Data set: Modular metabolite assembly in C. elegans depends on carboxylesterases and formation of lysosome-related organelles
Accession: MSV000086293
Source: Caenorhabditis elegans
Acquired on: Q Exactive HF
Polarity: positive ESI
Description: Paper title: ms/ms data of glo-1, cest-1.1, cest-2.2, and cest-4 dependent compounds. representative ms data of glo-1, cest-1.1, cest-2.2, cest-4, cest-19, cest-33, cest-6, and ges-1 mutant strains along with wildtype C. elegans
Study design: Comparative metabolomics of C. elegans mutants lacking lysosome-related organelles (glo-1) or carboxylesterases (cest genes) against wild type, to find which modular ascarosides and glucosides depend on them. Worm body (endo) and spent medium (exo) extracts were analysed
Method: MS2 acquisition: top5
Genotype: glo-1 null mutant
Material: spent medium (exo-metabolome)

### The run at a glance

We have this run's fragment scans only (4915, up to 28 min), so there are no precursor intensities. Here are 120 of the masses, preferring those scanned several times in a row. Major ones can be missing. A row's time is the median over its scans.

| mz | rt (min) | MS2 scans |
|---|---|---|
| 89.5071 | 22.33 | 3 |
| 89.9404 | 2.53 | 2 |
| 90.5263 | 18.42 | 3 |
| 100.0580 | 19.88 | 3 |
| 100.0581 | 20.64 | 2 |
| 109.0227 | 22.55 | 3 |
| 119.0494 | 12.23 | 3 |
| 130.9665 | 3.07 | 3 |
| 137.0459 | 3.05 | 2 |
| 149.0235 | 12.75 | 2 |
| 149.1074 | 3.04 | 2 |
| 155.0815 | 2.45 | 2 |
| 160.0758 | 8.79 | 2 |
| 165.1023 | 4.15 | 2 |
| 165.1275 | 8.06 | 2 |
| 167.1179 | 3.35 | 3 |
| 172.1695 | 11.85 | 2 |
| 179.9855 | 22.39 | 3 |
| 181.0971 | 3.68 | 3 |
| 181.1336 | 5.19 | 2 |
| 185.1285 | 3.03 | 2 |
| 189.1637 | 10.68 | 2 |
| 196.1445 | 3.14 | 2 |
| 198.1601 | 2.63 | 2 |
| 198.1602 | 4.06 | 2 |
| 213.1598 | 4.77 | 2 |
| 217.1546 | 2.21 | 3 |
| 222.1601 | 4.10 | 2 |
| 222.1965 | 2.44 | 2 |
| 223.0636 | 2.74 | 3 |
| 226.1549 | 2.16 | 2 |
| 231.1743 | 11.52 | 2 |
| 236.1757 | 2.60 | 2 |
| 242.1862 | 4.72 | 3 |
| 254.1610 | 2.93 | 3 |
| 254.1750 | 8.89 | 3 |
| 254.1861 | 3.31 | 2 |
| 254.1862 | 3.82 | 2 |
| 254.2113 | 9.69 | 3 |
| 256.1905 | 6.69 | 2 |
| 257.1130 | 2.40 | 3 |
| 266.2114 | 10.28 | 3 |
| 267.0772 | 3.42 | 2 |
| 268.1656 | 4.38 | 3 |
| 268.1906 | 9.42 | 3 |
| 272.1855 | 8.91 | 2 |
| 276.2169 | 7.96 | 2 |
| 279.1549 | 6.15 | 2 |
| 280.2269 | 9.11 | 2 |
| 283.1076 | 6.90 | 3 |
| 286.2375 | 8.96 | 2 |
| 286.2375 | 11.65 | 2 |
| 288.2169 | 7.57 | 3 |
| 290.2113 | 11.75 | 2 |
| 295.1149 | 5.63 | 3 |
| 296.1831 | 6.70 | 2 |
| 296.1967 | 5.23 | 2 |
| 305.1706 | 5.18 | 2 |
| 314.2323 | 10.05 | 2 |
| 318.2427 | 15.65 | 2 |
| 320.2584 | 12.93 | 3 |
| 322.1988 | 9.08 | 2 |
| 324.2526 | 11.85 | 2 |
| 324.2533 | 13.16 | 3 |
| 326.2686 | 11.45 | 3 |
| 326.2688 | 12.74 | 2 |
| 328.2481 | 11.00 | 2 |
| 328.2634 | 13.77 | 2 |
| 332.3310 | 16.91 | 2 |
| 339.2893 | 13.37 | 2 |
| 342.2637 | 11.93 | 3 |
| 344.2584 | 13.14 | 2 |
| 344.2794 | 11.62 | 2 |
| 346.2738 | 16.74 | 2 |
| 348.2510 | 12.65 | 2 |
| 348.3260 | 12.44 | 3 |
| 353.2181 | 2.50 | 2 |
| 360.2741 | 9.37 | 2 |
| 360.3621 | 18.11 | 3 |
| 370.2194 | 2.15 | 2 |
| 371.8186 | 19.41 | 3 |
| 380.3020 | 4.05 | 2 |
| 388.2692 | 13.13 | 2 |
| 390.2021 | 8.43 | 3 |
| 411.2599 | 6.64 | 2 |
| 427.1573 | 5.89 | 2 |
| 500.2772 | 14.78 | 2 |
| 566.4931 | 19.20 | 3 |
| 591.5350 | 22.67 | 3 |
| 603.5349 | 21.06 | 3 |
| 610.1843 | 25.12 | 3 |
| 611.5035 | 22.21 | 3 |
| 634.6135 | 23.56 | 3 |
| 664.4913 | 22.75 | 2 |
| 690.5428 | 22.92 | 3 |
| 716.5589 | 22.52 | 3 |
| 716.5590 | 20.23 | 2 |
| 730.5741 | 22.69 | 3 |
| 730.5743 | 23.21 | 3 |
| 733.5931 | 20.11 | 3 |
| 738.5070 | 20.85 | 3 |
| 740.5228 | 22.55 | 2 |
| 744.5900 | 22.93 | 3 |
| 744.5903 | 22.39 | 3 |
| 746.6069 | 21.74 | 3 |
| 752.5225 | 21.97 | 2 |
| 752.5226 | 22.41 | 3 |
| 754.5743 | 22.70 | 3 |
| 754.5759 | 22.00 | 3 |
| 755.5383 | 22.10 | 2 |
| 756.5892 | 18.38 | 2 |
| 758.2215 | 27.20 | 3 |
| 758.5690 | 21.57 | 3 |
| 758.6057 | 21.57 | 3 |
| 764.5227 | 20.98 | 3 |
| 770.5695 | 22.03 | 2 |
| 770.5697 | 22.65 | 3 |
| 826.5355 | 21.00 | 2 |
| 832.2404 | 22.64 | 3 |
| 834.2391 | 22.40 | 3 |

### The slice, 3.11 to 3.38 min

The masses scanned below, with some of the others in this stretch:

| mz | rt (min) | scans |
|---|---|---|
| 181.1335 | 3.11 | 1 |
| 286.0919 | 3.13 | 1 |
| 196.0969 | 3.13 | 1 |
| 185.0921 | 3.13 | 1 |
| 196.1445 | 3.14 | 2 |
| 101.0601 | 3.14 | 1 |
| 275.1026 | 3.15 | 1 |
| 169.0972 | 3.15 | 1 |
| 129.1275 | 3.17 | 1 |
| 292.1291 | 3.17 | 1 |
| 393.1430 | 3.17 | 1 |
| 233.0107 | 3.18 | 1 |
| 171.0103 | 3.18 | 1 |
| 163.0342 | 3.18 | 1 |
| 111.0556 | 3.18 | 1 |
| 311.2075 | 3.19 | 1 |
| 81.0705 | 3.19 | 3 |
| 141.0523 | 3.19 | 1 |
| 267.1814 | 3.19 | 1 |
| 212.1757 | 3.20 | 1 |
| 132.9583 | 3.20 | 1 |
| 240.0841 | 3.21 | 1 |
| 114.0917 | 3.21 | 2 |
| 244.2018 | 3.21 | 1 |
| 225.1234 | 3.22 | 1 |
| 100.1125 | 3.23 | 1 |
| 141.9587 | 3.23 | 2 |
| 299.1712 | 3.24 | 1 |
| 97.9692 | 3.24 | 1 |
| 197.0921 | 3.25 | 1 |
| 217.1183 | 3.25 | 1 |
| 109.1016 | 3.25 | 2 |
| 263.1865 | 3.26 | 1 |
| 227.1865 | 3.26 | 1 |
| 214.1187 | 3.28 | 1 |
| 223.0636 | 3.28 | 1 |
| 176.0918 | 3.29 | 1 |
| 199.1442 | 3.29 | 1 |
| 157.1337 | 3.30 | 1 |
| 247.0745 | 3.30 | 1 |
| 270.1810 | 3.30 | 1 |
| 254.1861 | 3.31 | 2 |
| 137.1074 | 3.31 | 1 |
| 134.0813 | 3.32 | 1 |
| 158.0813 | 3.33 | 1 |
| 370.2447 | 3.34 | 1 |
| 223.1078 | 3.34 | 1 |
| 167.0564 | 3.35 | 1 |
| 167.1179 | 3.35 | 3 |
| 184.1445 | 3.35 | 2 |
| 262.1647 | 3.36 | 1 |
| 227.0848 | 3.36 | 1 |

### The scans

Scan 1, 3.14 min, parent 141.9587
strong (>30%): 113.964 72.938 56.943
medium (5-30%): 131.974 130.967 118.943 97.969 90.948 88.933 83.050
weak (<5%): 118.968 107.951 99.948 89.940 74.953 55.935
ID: Likely inorganic or metal-containing ion.

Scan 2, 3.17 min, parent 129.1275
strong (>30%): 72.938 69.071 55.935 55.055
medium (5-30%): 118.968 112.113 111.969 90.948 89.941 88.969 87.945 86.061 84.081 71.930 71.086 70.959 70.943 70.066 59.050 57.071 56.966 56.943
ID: Likely formula C8H16O ([M+H]+, ion C8H17O+).

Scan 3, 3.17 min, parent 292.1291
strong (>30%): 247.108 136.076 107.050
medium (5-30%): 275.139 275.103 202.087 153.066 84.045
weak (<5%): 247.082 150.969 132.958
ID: The ion is C14H18N3O4+.
Assigned peaks:
  275.103 C14H15N2O4+ (loss of NH3)
  247.108 C13H15N2O3+ (loss of CH3NO)
  202.087 C12H12NO2+ (loss of C2H6N2O2)
  153.066 C7H9N2O2+
  136.076 C8H10NO+
  107.050 C7H7O+
  84.045 C4H6NO+
Chance of each structure for C14H17N3O4 [M+H]+:
  NC(=O)CCC1NC(=O)C(Cc2ccc(O)cc2)NC1=O (in silico) 12%
  something else 88%

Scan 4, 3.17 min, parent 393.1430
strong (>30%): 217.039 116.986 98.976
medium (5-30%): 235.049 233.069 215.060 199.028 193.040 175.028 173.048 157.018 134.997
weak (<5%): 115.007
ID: Probably not a sample metabolite as such: calcium adduct ion, CaC15H29O9+.

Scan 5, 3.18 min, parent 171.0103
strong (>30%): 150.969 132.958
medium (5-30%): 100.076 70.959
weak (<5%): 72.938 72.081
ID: Likely inorganic or metal-containing ion.

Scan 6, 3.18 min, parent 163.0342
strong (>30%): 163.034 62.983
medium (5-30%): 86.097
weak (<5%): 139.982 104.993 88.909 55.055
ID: Likely inorganic or metal-containing ion.

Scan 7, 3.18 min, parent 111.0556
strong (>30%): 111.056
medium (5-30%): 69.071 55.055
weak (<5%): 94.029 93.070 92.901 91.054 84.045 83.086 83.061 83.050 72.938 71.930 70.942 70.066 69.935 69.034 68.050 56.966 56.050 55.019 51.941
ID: Tentative composition C5H7N2O+. The call may need more than this one scan.

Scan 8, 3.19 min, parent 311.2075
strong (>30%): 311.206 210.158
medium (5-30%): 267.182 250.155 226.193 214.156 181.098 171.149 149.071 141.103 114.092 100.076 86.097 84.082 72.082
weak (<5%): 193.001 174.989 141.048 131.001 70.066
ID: Fragments with one fitting formula: 141.103 C7H13N2O+, 114.092 C6H12NO+, 100.076 C5H10NO+, 86.097 C5H12N+, 72.082 C4H10N+.

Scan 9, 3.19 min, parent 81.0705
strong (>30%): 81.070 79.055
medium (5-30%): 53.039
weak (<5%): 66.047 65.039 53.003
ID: Mass differences fit C2H4 to 53.039. Fragments with one fitting formula: 79.055 C6H7+.

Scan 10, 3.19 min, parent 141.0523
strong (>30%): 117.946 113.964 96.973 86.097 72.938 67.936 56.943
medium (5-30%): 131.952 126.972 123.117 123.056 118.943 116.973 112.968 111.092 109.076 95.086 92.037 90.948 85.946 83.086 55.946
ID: No confident match or formula.

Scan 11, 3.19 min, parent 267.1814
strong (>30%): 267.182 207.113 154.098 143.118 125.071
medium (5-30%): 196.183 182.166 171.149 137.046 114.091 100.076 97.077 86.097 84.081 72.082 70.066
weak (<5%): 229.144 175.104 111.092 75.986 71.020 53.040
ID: Tentative composition C13H23N4O2+.
Assigned peaks:
  267.182 precursor
  207.113 C11H15N2O2+ (loss of C2H8N2)
  196.183 C11H22N3+ (loss of C2HNO2)
  182.166 C10H20N3+ (loss of C3H3NO2)
  171.149 C9H19N2O+ (loss of C4H4N2O)
  154.098 C7H12N3O+
  143.118 C7H15N2O+
  137.046 C5H5N4O+
  125.071 C6H9N2O+
  114.091 C6H12NO+
  111.092 C6H11N2+
  100.076 C5H10NO+
  97.077 C5H9N2+
  86.097 C5H12N+
  84.081 C5H10N+
  72.082 C4H10N+
  70.066 C4H8N+

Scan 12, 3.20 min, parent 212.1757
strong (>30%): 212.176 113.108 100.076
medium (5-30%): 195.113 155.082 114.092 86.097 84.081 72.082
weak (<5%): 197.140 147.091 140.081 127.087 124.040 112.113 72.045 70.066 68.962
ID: Likely formula C11H21N3O ([M+H]+, ion C11H22N3O+).
Assigned peaks:
  212.176 precursor
  127.087 C6H11N2O+ (loss of C5H11N)
  114.092 C6H12NO+ (loss of C5H10N2)
  113.108 C6H13N2+ (loss of C5H9NO)
  112.113 C7H14N+
  100.076 C5H10NO+
  86.097 C5H12N+
  84.081 C5H10N+
  72.082 C4H10N+
  72.045 C3H6NO+
  70.066 C4H8N+

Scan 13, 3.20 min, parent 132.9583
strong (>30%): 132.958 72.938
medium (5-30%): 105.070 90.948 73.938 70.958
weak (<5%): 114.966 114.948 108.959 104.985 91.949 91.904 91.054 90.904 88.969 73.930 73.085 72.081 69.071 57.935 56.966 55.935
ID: Likely inorganic or metal-containing ion.

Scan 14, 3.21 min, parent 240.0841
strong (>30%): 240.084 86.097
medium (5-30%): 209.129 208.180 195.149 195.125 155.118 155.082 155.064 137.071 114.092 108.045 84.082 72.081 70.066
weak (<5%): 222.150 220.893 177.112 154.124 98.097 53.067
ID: Tentative composition C9H15NNaO5+. Another ion of the same compound would help confirm this.

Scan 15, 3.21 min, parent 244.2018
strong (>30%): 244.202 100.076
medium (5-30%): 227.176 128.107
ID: Likely formula C12H25N3O2 ([M+H]+, ion C12H26N3O2+). Likely class: Carboxylic acids and derivatives.
Assigned peaks:
  244.202 precursor
  227.176 C12H23N2O2+ (loss of NH3)
  128.107 C7H14NO+
  100.076 C5H10NO+
Chance of each structure for C12H25N3O2 [M+H]+:
  CCC(=O)NCCCCNCCCNC(C)=O (in silico) 11%
  CCC(=O)NCCCNCCCCNC(C)=O (in silico) 5%
  something else 84%

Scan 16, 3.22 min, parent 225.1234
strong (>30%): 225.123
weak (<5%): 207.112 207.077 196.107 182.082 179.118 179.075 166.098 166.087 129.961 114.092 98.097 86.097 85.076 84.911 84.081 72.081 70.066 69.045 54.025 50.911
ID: Likely formula C11H16N2O3 ([M+H]+, ion C11H17N2O3+).
Assigned peaks:
  225.123 precursor
  182.082 C9H12NO3+ (loss of C2H5N)
  166.087 C9H12NO2+ (loss of C2H5NO)
  114.092 C6H12NO+
  98.097 C6H12N+
  86.097 C5H12N+
  85.076 C4H9N2+
  84.081 C5H10N+
  72.081 C4H10N+
  70.066 C4H8N+
  69.045 C3H5N2+

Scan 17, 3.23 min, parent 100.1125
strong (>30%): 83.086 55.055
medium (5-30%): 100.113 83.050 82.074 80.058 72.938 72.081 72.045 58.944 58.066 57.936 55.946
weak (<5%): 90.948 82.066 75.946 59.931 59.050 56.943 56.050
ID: Tentative composition C6H14N+. The call may need more than this one scan.
Assigned peaks:
  100.113 precursor
  83.086 C6H11+ (loss of NH3)
  72.081 C4H10N+ (loss of C2H4)
  58.066 C3H8N+ (loss of C3H6)
  55.055 C4H7+ (loss of C2H7N)
Chance of each structure for C6H13N [M+H]+:
  Cyclohexylamine, NC1CCCCC1 11%
  something else 89%

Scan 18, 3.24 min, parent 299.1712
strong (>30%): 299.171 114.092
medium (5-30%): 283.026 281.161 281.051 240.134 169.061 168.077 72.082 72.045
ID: Tentative composition C13H23N4O4+.
Assigned peaks:
  299.171 precursor
  240.134 C11H18N3O3+ (loss of C2H5NO)
  169.061 C7H9N2O3+
  168.077 C7H10N3O2+
  114.092 C6H12NO+
  72.082 C4H10N+
  72.045 C3H6NO+

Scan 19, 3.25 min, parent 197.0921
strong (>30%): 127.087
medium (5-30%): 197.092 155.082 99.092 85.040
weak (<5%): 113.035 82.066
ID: The ion is C9H13N2O3+.
Assigned peaks:
  197.092 precursor
  155.082 C7H11N2O2+ (loss of C2H2O)
  127.087 C6H11N2O+ (loss of C3H2O2)
  113.035 C4H5N2O2+ (loss of C5H8O)
  99.092 C5H11N2+ (loss of C4H2O3)
  85.040 C3H5N2O+
  82.066 C5H8N+

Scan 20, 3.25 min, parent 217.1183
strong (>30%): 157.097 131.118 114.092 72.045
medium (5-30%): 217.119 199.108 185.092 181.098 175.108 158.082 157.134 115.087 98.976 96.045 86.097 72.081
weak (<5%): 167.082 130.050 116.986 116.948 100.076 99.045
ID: Likely formula C9H16N2O4 ([M+H]+, ion C9H17N2O4+).
Assigned peaks:
  217.119 precursor
  199.108 C9H15N2O3+ (loss of H2O)
  185.092 C8H13N2O3+ (loss of CH4O)
  181.098 C9H13N2O2+ (loss of 2 H2O)
  175.108 C7H15N2O3+ (loss of C2H2O)
  167.082 C8H11N2O2+
  158.082 C7H12NO3+ (loss of C2H5NO)
  157.097 C7H13N2O2+ (loss of C2H4O2)
  131.118 C6H15N2O+ (loss of C3H2O3)
  115.087 C5H11N2O+
  114.092 C6H12NO+
  100.076 C5H10NO+
  99.045 C5H7O2+
  96.045 C5H6NO+
  86.097 C5H12N+
  72.081 C4H10N+
  72.045 C3H6NO+
Chance of each structure for C9H16N2O4 [M+H]+:
  CC(=O)NCCCCNC(=O)CC(=O)O (in silico) 20%
  something else 80%

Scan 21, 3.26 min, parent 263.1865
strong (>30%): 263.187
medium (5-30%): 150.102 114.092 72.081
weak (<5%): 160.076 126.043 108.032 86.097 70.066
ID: Fragments with one fitting formula: 114.092 C6H12NO+, 86.097 C5H12N+, 72.081 C4H10N+.

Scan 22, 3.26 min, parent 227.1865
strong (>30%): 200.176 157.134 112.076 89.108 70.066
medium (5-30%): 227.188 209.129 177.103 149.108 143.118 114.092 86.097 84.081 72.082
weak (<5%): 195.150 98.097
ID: Tentative composition C11H23N4O+.
Assigned peaks:
  227.188 precursor
  200.176 C10H22N3O+ (loss of HCN)
  157.134 C8H17N2O+ (loss of C3H6N2)
  149.108 C9H13N2+
  143.118 C7H15N2O+ (loss of C4H8N2)
  114.092 C6H12NO+
  112.076 C6H10NO+
  89.108 C4H13N2+
  86.097 C5H12N+
  84.081 C5H10N+
  72.082 C4H10N+
  70.066 C4H8N+

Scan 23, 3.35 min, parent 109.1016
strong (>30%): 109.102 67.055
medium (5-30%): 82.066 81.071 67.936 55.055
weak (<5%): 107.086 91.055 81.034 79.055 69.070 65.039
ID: The ion is C8H13+.
Assigned peaks:
  109.102 precursor
  81.071 C6H9+ (loss of C2H4)
  79.055 C6H7+ (loss of C2H6)
  67.055 C5H7+ (loss of C3H6)
  55.055 C4H7+ (loss of C4H6)

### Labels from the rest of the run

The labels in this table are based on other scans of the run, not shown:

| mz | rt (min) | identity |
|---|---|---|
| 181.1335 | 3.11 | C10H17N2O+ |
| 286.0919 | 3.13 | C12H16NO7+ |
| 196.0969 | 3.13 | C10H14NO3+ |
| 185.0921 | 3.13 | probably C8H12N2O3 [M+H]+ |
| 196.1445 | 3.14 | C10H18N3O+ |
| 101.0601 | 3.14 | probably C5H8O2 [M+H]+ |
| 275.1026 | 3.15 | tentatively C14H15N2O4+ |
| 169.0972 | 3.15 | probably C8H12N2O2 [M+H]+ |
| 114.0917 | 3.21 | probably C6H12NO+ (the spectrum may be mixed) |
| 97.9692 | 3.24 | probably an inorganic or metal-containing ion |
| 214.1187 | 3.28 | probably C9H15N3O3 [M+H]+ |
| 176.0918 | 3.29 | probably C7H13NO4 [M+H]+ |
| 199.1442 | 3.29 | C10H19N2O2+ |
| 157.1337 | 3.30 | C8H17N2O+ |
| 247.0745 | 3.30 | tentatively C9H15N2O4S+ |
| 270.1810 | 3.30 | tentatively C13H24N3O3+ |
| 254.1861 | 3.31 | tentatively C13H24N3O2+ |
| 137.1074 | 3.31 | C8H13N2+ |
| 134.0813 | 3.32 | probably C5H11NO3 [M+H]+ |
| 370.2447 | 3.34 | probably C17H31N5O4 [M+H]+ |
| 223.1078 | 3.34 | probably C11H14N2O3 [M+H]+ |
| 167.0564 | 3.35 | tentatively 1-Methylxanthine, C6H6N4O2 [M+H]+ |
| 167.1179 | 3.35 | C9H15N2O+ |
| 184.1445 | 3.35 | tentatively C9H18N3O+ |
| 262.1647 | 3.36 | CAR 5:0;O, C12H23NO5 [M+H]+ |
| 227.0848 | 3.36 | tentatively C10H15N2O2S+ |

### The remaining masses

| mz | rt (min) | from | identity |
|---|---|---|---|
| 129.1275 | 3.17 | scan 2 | probably C8H16O [M+H]+ |
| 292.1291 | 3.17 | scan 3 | C14H18N3O4+ |
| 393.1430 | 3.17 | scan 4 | probably a calcium adduct ion |
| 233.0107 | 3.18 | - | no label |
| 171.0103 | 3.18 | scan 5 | probably an inorganic or metal-containing ion |
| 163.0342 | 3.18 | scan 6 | probably an inorganic or metal-containing ion |
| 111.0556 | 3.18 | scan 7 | tentatively C5H7N2O+ |
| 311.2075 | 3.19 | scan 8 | no label |
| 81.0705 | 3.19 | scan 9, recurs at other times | no label (perhaps background, or a peak's tail) |
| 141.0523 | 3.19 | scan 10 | no label |
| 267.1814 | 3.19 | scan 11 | tentatively C13H23N4O2+ |
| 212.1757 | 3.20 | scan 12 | probably C11H21N3O [M+H]+ |
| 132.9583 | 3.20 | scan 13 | probably an inorganic or metal-containing ion |
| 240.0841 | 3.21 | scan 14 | tentatively C9H15NNaO5+ |
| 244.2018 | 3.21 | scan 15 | probably C12H25N3O2 [M+H]+ |
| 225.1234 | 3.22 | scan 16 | probably C11H16N2O3 [M+H]+ |
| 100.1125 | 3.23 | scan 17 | tentatively C6H14N+ |
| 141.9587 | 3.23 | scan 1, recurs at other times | probably an inorganic or metal-containing ion (perhaps background, or a peak's tail) |
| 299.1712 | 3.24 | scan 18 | tentatively C13H23N4O4+ |
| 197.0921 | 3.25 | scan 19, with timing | probably [M+H-NH3]+ of the molecule that gives 214.1187 (C9H15N3O3) |
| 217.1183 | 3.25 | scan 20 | probably C9H16N2O4 [M+H]+ |
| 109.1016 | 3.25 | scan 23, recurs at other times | C8H13+ (perhaps background, or a peak's tail) |
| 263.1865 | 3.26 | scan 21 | no label |
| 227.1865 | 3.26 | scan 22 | tentatively C11H23N4O+ |
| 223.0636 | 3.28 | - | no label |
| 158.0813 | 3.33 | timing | probably [M+H-H2O]+ of the molecule that gives 176.0918 (C7H13NO4) |

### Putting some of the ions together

- At 3.28 min, 2 masses probably come from one molecule, C9H15N3O3: 214.1187 [M+H]+ and 197.0921 [M+H-NH3]+.
- At 3.29 min, 2 masses probably come from one molecule, C7H13NO4: 176.0918 [M+H]+ and 158.0813 [M+H-H2O]+.